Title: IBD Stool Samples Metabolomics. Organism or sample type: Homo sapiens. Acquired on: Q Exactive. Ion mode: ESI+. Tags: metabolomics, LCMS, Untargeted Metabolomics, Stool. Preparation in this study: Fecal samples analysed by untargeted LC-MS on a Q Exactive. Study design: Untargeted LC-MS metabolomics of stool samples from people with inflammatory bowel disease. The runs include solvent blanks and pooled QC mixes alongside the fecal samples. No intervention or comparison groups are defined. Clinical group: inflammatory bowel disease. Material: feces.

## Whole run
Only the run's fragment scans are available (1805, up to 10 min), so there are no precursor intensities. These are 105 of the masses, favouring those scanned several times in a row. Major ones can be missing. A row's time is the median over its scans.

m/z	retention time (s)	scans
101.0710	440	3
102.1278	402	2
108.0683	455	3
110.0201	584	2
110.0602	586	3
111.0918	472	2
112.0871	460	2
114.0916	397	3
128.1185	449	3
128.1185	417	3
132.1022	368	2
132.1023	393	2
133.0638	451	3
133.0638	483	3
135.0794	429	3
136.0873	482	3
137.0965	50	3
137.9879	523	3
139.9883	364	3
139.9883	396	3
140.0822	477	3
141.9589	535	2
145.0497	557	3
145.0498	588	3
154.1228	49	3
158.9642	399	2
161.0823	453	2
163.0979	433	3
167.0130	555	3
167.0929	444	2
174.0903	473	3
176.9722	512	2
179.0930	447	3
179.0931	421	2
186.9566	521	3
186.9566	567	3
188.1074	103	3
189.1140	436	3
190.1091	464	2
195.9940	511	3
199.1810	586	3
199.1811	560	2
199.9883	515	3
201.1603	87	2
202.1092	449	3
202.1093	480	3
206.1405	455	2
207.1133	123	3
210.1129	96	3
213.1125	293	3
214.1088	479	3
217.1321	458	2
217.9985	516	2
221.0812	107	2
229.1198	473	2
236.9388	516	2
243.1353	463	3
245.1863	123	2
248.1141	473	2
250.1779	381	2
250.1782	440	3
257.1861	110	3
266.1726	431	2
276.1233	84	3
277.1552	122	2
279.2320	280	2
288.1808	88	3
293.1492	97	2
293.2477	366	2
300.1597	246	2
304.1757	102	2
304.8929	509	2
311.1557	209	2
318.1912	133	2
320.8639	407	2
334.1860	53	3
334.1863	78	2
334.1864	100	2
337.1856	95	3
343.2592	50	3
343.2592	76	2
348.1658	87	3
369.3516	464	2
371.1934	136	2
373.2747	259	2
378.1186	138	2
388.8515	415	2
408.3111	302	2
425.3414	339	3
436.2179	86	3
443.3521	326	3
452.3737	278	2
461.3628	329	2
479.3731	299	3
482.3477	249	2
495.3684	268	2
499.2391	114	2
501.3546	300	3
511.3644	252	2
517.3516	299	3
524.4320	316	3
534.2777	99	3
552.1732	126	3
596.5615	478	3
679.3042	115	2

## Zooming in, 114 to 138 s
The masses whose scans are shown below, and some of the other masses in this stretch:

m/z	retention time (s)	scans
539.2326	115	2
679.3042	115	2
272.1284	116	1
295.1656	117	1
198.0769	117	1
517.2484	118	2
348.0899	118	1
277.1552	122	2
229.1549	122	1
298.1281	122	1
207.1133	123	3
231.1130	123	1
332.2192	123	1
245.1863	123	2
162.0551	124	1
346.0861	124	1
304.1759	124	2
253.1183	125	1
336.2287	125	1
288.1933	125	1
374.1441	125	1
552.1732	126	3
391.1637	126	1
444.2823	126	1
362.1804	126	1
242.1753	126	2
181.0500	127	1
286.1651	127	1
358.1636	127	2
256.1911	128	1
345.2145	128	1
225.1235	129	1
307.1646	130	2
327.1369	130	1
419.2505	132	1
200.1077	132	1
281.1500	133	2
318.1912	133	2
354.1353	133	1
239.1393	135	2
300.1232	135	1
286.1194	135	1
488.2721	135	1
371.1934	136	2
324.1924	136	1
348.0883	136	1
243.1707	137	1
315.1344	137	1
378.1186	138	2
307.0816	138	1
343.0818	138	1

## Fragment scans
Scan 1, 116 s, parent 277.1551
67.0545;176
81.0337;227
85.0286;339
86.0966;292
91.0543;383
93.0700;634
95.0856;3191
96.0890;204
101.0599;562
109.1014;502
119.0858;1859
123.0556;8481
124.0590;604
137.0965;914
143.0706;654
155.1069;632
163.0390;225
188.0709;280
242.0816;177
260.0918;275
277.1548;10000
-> Ion formula C15H21N2O3+; adduct and structure open. Estimated probability 0.98.
Peak assignments:
85.0286 = C4H5O2+
91.0543 = C7H7+
93.0700 = C7H9+
95.0856 = C7H11+
101.0599 = C5H9O2+
109.1014 = C8H13+
119.0858 = C9H11+
123.0556 = C6H7N2O+
137.0965 = C9H13O+
143.0706 = C7H11O3+
155.1069 = C9H15O2+
277.1548 = C15H21N2O3+ (precursor)

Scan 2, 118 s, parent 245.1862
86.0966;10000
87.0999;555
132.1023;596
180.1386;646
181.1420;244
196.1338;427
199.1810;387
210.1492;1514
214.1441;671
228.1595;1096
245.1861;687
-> Ion C12H25N2O3+, likely [M+H]+ of C12H24N2O3; structure open. Estimated probability 0.95. Class: Carboxylic acids and derivatives.
Peak assignments:
86.0966 = C5H12N+
132.1023 = C6H14NO2+
180.1386 = C11H18NO+
196.1338 = C11H18NO2+
210.1492 = C12H20NO2+
214.1441 = C11H20NO3+
228.1595 = C12H22NO3+
245.1861 = C12H25N2O3+ (precursor)

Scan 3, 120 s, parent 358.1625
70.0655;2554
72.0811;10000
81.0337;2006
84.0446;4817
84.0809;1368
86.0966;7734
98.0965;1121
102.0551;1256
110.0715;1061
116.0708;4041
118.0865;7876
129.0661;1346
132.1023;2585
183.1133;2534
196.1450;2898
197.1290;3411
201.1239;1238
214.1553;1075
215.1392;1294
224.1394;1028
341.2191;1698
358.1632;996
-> Ion formula C15H24N3O7+; adduct and structure open. Estimated probability 1.00.
Peak assignments:
70.0655 = C4H8N+
72.0811 = C4H10N+
81.0337 = C5H5O+
84.0446 = C4H6NO+
84.0809 = C5H10N+
86.0966 = C5H12N+
98.0965 = C6H12N+
102.0551 = C4H8NO2+
110.0715 = C5H8N3+
116.0708 = C5H10NO2+
118.0865 = C5H12NO2+
129.0661 = C5H9N2O2+
132.1023 = C6H14NO2+
183.1133 = C9H15N2O2+
196.1450 = C10H18N3O+
197.1290 = C10H17N2O2+
201.1239 = C9H17N2O3+
214.1553 = C10H20N3O2+
215.1392 = C10H19N2O3+
224.1394 = C11H18N3O2+
358.1632 = C15H24N3O7+ (precursor)

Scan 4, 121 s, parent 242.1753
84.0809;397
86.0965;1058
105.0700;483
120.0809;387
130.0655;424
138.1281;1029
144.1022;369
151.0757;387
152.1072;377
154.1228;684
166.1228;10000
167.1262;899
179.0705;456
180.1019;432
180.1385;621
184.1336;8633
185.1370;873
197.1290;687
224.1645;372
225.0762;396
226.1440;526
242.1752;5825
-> Ion C13H24NO3+, likely [M+H]+ of C13H23NO3; structure open. Estimated probability 0.93.
Peak assignments:
86.0965 = C5H12N+
105.0700 = C8H9+
130.0655 = C9H8N+
138.1281 = C9H16N+
154.1228 = C9H16NO+
166.1228 = C10H16NO+
180.1019 = C10H14NO2+
180.1385 = C11H18NO+
184.1336 = C10H18NO2+
226.1440 = C12H20NO3+
242.1752 = C13H24NO3+ (precursor)

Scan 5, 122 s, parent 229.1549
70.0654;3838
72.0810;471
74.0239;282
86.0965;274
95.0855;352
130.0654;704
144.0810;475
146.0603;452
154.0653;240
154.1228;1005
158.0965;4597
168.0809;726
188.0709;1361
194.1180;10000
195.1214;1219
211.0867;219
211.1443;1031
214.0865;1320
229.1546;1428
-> Ion formula C11H21N2O3+; adduct and structure open. Estimated probability 0.97.
Peak assignments:
70.0654 = C4H8N+
72.0810 = C4H10N+
130.0654 = C9H8N+
144.0810 = C10H10N+
154.1228 = C9H16NO+
158.0965 = C11H12N+
194.1180 = C11H16NO2+
211.1443 = C11H19N2O2+
229.1546 = C11H21N2O3+ (precursor)

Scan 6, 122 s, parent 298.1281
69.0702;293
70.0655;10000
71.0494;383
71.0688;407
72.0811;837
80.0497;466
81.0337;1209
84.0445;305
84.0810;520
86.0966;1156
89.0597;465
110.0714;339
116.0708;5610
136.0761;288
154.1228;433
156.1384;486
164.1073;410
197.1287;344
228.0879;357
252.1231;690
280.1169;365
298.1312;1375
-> Ion C14H20NO6+, likely [M+H]+ of C14H19NO6; structure open. Estimated probability 0.90. Class: Carboxylic acids and derivatives.
Peak assignments:
70.0655 = C4H8N+
72.0811 = C4H10N+
80.0497 = C5H6N+
81.0337 = C5H5O+
84.0810 = C5H10N+
86.0966 = C5H12N+
89.0597 = C4H9O2+
116.0708 = C5H10NO2+
154.1228 = C9H16NO+
164.1073 = C10H14NO+
252.1231 = C13H18NO4+
298.1312 = C14H20NO6+ (precursor)

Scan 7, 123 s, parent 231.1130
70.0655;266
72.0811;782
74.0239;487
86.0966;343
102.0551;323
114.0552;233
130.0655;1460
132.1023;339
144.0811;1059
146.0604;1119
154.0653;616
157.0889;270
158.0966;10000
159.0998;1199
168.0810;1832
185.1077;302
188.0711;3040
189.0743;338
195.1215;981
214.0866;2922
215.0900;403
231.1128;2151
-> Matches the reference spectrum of Tetrahydroharman-3-carboxylic acid. Formula C13H14N2O2, ion [M+H]+, structure CC1NC(C(=O)O)Cc2c1[nH]c1ccccc21. Compound class: Alkaloids and derivatives > Harmala alkaloids.
Peak assignments:
74.0239 = C2H4NO2+
102.0551 = C4H8NO2+
130.0655 = C9H8N+ indolylmethyl (quinolinium)
144.0811 = C10H10N+
146.0604 = C9H8NO+
154.0653 = C11H8N+
158.0966 = C11H12N+
168.0810 = C12H10N+
185.1077 = C12H13N2+
188.0711 = C11H10NO2+
214.0866 = C13H12NO2+
231.1128 = C13H15N2O2+ (precursor)

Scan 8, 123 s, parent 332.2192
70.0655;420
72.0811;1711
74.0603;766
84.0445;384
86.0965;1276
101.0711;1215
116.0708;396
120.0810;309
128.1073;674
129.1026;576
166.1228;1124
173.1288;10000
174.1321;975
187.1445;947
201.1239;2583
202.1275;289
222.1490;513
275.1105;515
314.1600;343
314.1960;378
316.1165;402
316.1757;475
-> Ion C15H30N3O5+, likely [M+H]+ of C15H29N3O5; structure open. Estimated probability 0.95.
Chance of each structure for C15H29N3O5 [M+H]+:
Thr-Val-Leu, CC(C)CC(NC(=O)C(NC(=O)C(N)C(C)O)C(C)C)C(=O)O: 0.20
Thr-Val-Ile, CCC(C)C(NC(=O)C(NC(=O)C(N)C(C)O)C(C)C)C(=O)O: 0.14
something else: 0.66
Peak assignments:
70.0655 = C4H8N+
72.0811 = C4H10N+
74.0603 = C3H8NO+
86.0965 = C5H12N+
101.0711 = C4H9N2O+
128.1073 = C7H14NO+
129.1026 = C6H13N2O+
166.1228 = C10H16NO+
173.1288 = C8H17N2O2+
187.1445 = C9H19N2O2+
201.1239 = C9H17N2O3+
222.1490 = C13H20NO2+

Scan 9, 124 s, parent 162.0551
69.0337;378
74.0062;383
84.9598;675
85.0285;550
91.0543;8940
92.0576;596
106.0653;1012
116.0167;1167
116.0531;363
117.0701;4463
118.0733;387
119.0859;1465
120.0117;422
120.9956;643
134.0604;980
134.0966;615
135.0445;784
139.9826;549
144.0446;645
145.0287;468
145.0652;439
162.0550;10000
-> Ion C9H8NO2+, likely [M+H]+ of C9H7NO2; structure open. Estimated probability 0.84.
Peak assignments:
69.0337 = C4H5O+
85.0285 = C4H5O2+
91.0543 = C7H7+
106.0653 = C7H8N+
134.0604 = C8H8NO+
135.0445 = C8H7O2+
144.0446 = C9H6NO+
145.0287 = C9H5O2+
162.0550 = C9H8NO2+ (precursor)

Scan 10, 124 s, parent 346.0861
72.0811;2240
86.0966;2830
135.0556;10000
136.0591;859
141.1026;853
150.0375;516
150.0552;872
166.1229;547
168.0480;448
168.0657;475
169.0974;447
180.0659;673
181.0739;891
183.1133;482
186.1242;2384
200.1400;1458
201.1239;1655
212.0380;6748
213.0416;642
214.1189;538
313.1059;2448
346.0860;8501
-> Ion C16H16N3O4S+, likely [M+H]+ of C16H15N3O4S; structure open. Estimated probability 0.92. Class: Benzimidazoles.
Chance of each structure for C16H15N3O4S [M+H]+:
COc1c(C(=O)O)cnc(CSc2nc3ccc(O)cc3[nH]2)c1C (in silico): 0.19
something else: 0.81
Peak assignments:
72.0811 = C4H10N+
135.0556 = C7H7N2O+
150.0375 = C8H8NS+
150.0552 = C8H8NO2+
168.0480 = C8H10NOS+
168.0657 = C8H10NO3+
180.0659 = C9H10NO3+
212.0380 = C9H10NO3S+
313.1059 = C16H15N3O4+•
346.0860 = C16H16N3O4S+ (precursor)

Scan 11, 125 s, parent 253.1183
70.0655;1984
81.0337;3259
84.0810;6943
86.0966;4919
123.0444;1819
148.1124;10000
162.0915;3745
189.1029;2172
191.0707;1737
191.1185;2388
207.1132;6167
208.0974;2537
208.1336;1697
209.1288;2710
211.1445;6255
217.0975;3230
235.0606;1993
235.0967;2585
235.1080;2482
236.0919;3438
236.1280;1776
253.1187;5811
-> Ion C12H17N2O4+, likely [M+H]+ of C12H16N2O4; structure open. Estimated probability 0.82.
Chance of each structure for C12H16N2O4 [M+H]+:
3-ethyl-2,5-pyrazinedipropanoic acid, CCc1nc(CCC(=O)O)cnc1CCC(=O)O: 0.08
NC(CCCCn1c(C=O)ccc1C=O)C(=O)O (in silico): 0.08
CCCN=CC=C1C=C(C(=O)O)NC(C(=O)O)C1: 0.04
NCCCCC(NC1=CC(=O)C(=O)C=C1)C(=O)O (in silico): 0.03
something else: 0.77
Peak assignments:
70.0655 = C4H8N+
81.0337 = C5H5O+
84.0810 = C5H10N+
86.0966 = C5H12N+
123.0444 = C7H7O2+
148.1124 = C10H14N+
162.0915 = C10H12NO+
189.1029 = C11H13N2O+
191.0707 = C11H11O3+
191.1185 = C11H15N2O+
207.1132 = C11H15N2O2+
208.0974 = C11H14NO3+
209.1288 = C11H17N2O2+
217.0975 = C12H13N2O2+
235.1080 = C12H15N2O3+
236.0919 = C12H14NO4+
253.1187 = C12H17N2O4+ (precursor)

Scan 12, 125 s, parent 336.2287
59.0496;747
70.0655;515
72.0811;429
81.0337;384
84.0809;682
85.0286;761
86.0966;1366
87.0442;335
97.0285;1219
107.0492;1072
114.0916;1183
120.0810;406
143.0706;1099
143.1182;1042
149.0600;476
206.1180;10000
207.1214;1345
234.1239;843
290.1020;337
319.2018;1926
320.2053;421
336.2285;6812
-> Ion C18H30N3O3+, likely [M+H]+ of C18H29N3O3; structure open. Estimated probability 0.72.
Chance of each structure for C18H29N3O3 [M+H]+:
CC(=O)NCCCCNCCCNC(=O)CCc1ccc(O)cc1 (in silico): 0.15
CC(=O)NCCCNCCCCNC(=O)CCc1ccc(O)cc1 (in silico): 0.03
something else: 0.82
Peak assignments:
59.0496 = C3H7O+
70.0655 = C4H8N+
72.0811 = C4H10N+
84.0809 = C5H10N+
85.0286 = C4H5O2+
86.0966 = C5H12N+
97.0285 = C5H5O2+
107.0492 = C7H7O+
114.0916 = C6H12NO+
120.0810 = C8H10N+
143.0706 = C7H11O3+
143.1182 = C7H15N2O+
149.0600 = C9H9O2+
206.1180 = C12H16NO2+
234.1239 = C12H16N3O2+
319.2018 = C18H27N2O3+
336.2285 = C18H30N3O3+ (precursor)

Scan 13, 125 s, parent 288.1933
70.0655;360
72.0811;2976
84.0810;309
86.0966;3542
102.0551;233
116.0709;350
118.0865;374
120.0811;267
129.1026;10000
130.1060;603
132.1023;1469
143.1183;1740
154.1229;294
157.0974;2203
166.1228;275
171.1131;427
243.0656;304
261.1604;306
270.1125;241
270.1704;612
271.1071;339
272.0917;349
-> Ion C13H26N3O4+, likely [M+H]+ of C13H25N3O4; structure open. Estimated probability 0.96. Class: Carboxylic acids and derivatives.
Chance of each structure for C13H25N3O4 [M+H]+:
Gly-Val-Leu, CC(C)CC(NC(=O)C(NC(=O)CN)C(C)C)C(=O)O: 0.32
Gly-Val-Ile, CCC(C)C(NC(=O)C(NC(=O)CN)C(C)C)C(=O)O: 0.07
something else: 0.61
Peak assignments:
72.0811 = C4H10N+
86.0966 = C5H12N+
129.1026 = C6H13N2O+
132.1023 = C6H14NO2+
143.1183 = C7H15N2O+
157.0974 = C7H13N2O2+
171.1131 = C8H15N2O2+

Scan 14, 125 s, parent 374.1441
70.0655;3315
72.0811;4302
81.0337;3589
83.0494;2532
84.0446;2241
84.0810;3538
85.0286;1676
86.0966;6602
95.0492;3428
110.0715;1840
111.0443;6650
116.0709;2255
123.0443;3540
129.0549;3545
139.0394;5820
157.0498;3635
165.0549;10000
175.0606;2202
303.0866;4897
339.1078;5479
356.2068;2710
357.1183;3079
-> Ion formula C16H24NO9+; adduct and structure open. Estimated probability 1.00. Class: Organooxygen compounds.
Peak assignments:
81.0337 = C5H5O+
83.0494 = C5H7O+
85.0286 = C4H5O2+
95.0492 = C6H7O+
111.0443 = C6H7O2+
123.0443 = C7H7O2+
129.0549 = C6H9O3+
139.0394 = C7H7O3+
157.0498 = C7H9O4+
165.0549 = C9H9O3+
175.0606 = C7H11O5+
303.0866 = C16H15O6+
339.1078 = C16H19O8+
357.1183 = C16H21O9+

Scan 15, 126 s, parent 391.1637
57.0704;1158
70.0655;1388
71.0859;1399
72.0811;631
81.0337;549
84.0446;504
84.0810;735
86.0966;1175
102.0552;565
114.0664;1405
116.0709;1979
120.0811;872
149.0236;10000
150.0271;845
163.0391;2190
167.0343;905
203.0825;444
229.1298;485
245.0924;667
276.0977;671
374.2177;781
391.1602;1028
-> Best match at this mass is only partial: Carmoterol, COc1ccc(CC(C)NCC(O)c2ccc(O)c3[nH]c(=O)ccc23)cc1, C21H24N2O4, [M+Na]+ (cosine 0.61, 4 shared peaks). Small ions: 120.0811 C8H10N+, 116.0709 C5H10NO2+, 114.0664 C4H8N3O+, 102.0552 C4H8NO2+, 86.0966 C5H12N+, 84.0810 C5H10N+, 84.0446 C4H6NO+, 81.0337 C5H5O+, 72.0811 C4H10N+, 71.0859 C5H11+, 70.0655 C4H8N+, 57.0704 C4H9+.

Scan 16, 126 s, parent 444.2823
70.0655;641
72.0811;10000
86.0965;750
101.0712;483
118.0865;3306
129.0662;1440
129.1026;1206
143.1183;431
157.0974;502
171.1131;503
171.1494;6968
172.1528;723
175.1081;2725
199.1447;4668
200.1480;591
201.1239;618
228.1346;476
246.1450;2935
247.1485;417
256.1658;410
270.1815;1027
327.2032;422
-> Ion C20H38N5O6+, likely [M+H]+ of C20H37N5O6; structure open. Estimated probability 0.98. Class: Polypeptides.
Chance of each structure for C20H37N5O6 [M+H]+:
CC(NC(=O)C(NC(=O)C(N)C(C)C)C(C)C)C(=O)NCC(=O)NC(C(=O)O)C(C)C (in silico): 0.21
something else: 0.79
Peak assignments:
70.0655 = C4H8N+
72.0811 = C4H10N+
86.0965 = C5H12N+
101.0712 = C4H9N2O+
118.0865 = C5H12NO2+
129.0662 = C5H9N2O2+
129.1026 = C6H13N2O+
143.1183 = C7H15N2O+
157.0974 = C7H13N2O2+
171.1131 = C8H15N2O2+
171.1494 = C9H19N2O+
175.1081 = C7H15N2O3+
199.1447 = C10H19N2O2+
201.1239 = C9H17N2O3+
228.1346 = C10H18N3O3+
246.1450 = C10H20N3O4+
256.1658 = C12H22N3O3+
270.1815 = C13H24N3O3+
327.2032 = C15H27N4O4+

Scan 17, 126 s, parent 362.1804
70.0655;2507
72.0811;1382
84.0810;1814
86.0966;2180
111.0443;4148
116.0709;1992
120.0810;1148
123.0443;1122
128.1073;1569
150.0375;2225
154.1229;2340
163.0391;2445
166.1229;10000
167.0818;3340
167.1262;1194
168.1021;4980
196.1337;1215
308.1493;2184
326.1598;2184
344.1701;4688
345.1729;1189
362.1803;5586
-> Ion C16H28NO8+, likely [M+H]+ of C16H27NO8; structure open. Estimated probability 0.81.
Peak assignments:
70.0655 = C4H8N+
72.0811 = C4H10N+
84.0810 = C5H10N+
86.0966 = C5H12N+
111.0443 = C6H7O2+
116.0709 = C5H10NO2+
120.0810 = C8H10N+
123.0443 = C7H7O2+
128.1073 = C7H14NO+
154.1229 = C9H16NO+
163.0391 = C9H7O3+
166.1229 = C10H16NO+
168.1021 = C9H14NO2+
196.1337 = C11H18NO2+
308.1493 = C16H22NO5+
326.1598 = C16H24NO6+
344.1701 = C16H26NO7+
362.1803 = C16H28NO8+ (precursor)

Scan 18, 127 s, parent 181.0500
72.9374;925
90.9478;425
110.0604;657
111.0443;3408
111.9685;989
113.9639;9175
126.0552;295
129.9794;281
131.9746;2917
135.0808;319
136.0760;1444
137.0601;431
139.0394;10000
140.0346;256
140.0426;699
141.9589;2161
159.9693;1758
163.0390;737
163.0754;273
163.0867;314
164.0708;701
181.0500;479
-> Ion C9H9O4+, likely [M+H]+ of C9H8O4; structure open. Much of the strong signal is not assigned to this ion.

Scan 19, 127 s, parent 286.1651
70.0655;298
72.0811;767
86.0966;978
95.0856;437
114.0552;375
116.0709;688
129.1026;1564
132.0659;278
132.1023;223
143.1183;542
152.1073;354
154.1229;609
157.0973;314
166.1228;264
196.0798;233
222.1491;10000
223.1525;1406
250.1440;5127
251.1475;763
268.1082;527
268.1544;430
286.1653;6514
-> Ion formula C14H24NO5+; adduct and structure open. Another ion of the same compound would help confirm this. Estimated probability 0.96.
Peak assignments:
72.0811 = C4H10N+
86.0966 = C5H12N+
95.0856 = C7H11+
116.0709 = C5H10NO2+
154.1229 = C9H16NO+
222.1491 = C13H20NO2+
250.1440 = C14H20NO3+
268.1544 = C14H22NO4+
286.1653 = C14H24NO5+ (precursor)

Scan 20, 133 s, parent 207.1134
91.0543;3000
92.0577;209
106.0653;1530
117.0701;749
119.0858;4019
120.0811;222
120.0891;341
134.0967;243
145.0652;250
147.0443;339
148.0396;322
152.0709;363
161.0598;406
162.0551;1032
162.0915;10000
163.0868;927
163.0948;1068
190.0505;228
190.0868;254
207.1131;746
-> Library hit: Phenylethylmalonamide; C11H14N2O2; [M+H]+; CCC(C(N)=O)(C(N)=O)c1ccccc1. (Benzenoids > Benzene and substituted derivatives).
Peak assignments:
91.0543 = C7H7+
106.0653 = C7H8N+
117.0701 = C9H9+
119.0858 = C9H11+
134.0967 = C9H12N+
145.0652 = C10H9O+
162.0915 = C10H12NO+
207.1131 = C11H15N2O2+ (precursor)

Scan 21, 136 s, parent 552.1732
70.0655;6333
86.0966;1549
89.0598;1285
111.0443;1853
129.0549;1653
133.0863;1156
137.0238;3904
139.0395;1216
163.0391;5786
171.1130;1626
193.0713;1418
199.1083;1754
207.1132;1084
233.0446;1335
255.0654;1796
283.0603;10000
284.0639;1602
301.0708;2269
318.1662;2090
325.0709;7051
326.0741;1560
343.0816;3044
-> Ion formula probably C25H30NO13+. Estimated probability 0.56.
Peak assignments:
89.0598 = C4H9O2+
111.0443 = C6H7O2+
129.0549 = C6H9O3+
133.0863 = C6H13O3+
137.0238 = C7H5O3+
139.0395 = C7H7O3+
163.0391 = C9H7O3+
193.0713 = C7H13O6+
233.0446 = C12H9O5+
255.0654 = C15H11O4+
283.0603 = C16H11O5+
301.0708 = C16H13O6+
325.0709 = C18H13O6+
343.0816 = C18H15O7+

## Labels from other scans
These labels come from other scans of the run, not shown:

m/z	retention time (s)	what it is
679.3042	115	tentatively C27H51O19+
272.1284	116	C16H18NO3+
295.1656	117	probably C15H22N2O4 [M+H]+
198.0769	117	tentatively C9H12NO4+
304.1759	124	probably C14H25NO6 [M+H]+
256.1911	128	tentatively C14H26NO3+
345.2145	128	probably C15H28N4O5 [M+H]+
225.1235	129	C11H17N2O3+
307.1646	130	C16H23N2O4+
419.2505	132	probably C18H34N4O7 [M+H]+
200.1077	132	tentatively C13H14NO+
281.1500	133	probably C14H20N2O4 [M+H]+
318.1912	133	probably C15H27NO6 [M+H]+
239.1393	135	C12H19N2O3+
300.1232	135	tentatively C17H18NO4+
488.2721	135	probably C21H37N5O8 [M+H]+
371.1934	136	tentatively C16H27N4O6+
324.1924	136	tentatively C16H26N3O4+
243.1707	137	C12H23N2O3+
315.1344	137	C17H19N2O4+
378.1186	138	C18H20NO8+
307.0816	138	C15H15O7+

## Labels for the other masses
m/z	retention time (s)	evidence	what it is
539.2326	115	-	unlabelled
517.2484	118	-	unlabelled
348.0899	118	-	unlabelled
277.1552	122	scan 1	C15H21N2O3+
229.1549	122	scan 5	C11H21N2O3+
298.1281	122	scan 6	probably C14H19NO6 [M+H]+
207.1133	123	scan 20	putatively Phenylethylmalonamide, C11H14N2O2 [M+H]+
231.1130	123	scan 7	putatively Tetrahydroharman-3-carboxylic acid, C13H14N2O2 [M+H]+
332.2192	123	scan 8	probably C15H29N3O5 [M+H]+
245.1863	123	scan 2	probably C12H24N2O3 [M+H]+
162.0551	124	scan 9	probably C9H7NO2 [M+H]+
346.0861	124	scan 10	probably C16H15N3O4S [M+H]+
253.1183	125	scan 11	probably C12H16N2O4 [M+H]+
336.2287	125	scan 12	probably C18H29N3O3 [M+H]+
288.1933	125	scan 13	probably C13H25N3O4 [M+H]+
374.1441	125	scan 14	C16H24NO9+
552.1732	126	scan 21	tentatively C25H30NO13+
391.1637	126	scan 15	unlabelled
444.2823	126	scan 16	probably C20H37N5O6 [M+H]+
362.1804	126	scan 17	probably C16H27NO8 [M+H]+
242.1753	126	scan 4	probably C13H23NO3 [M+H]+
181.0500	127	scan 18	probably C9H8O4 [M+H]+ (the spectrum may be mixed)
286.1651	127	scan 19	probably C14H24NO5+
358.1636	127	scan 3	C15H24N3O7+
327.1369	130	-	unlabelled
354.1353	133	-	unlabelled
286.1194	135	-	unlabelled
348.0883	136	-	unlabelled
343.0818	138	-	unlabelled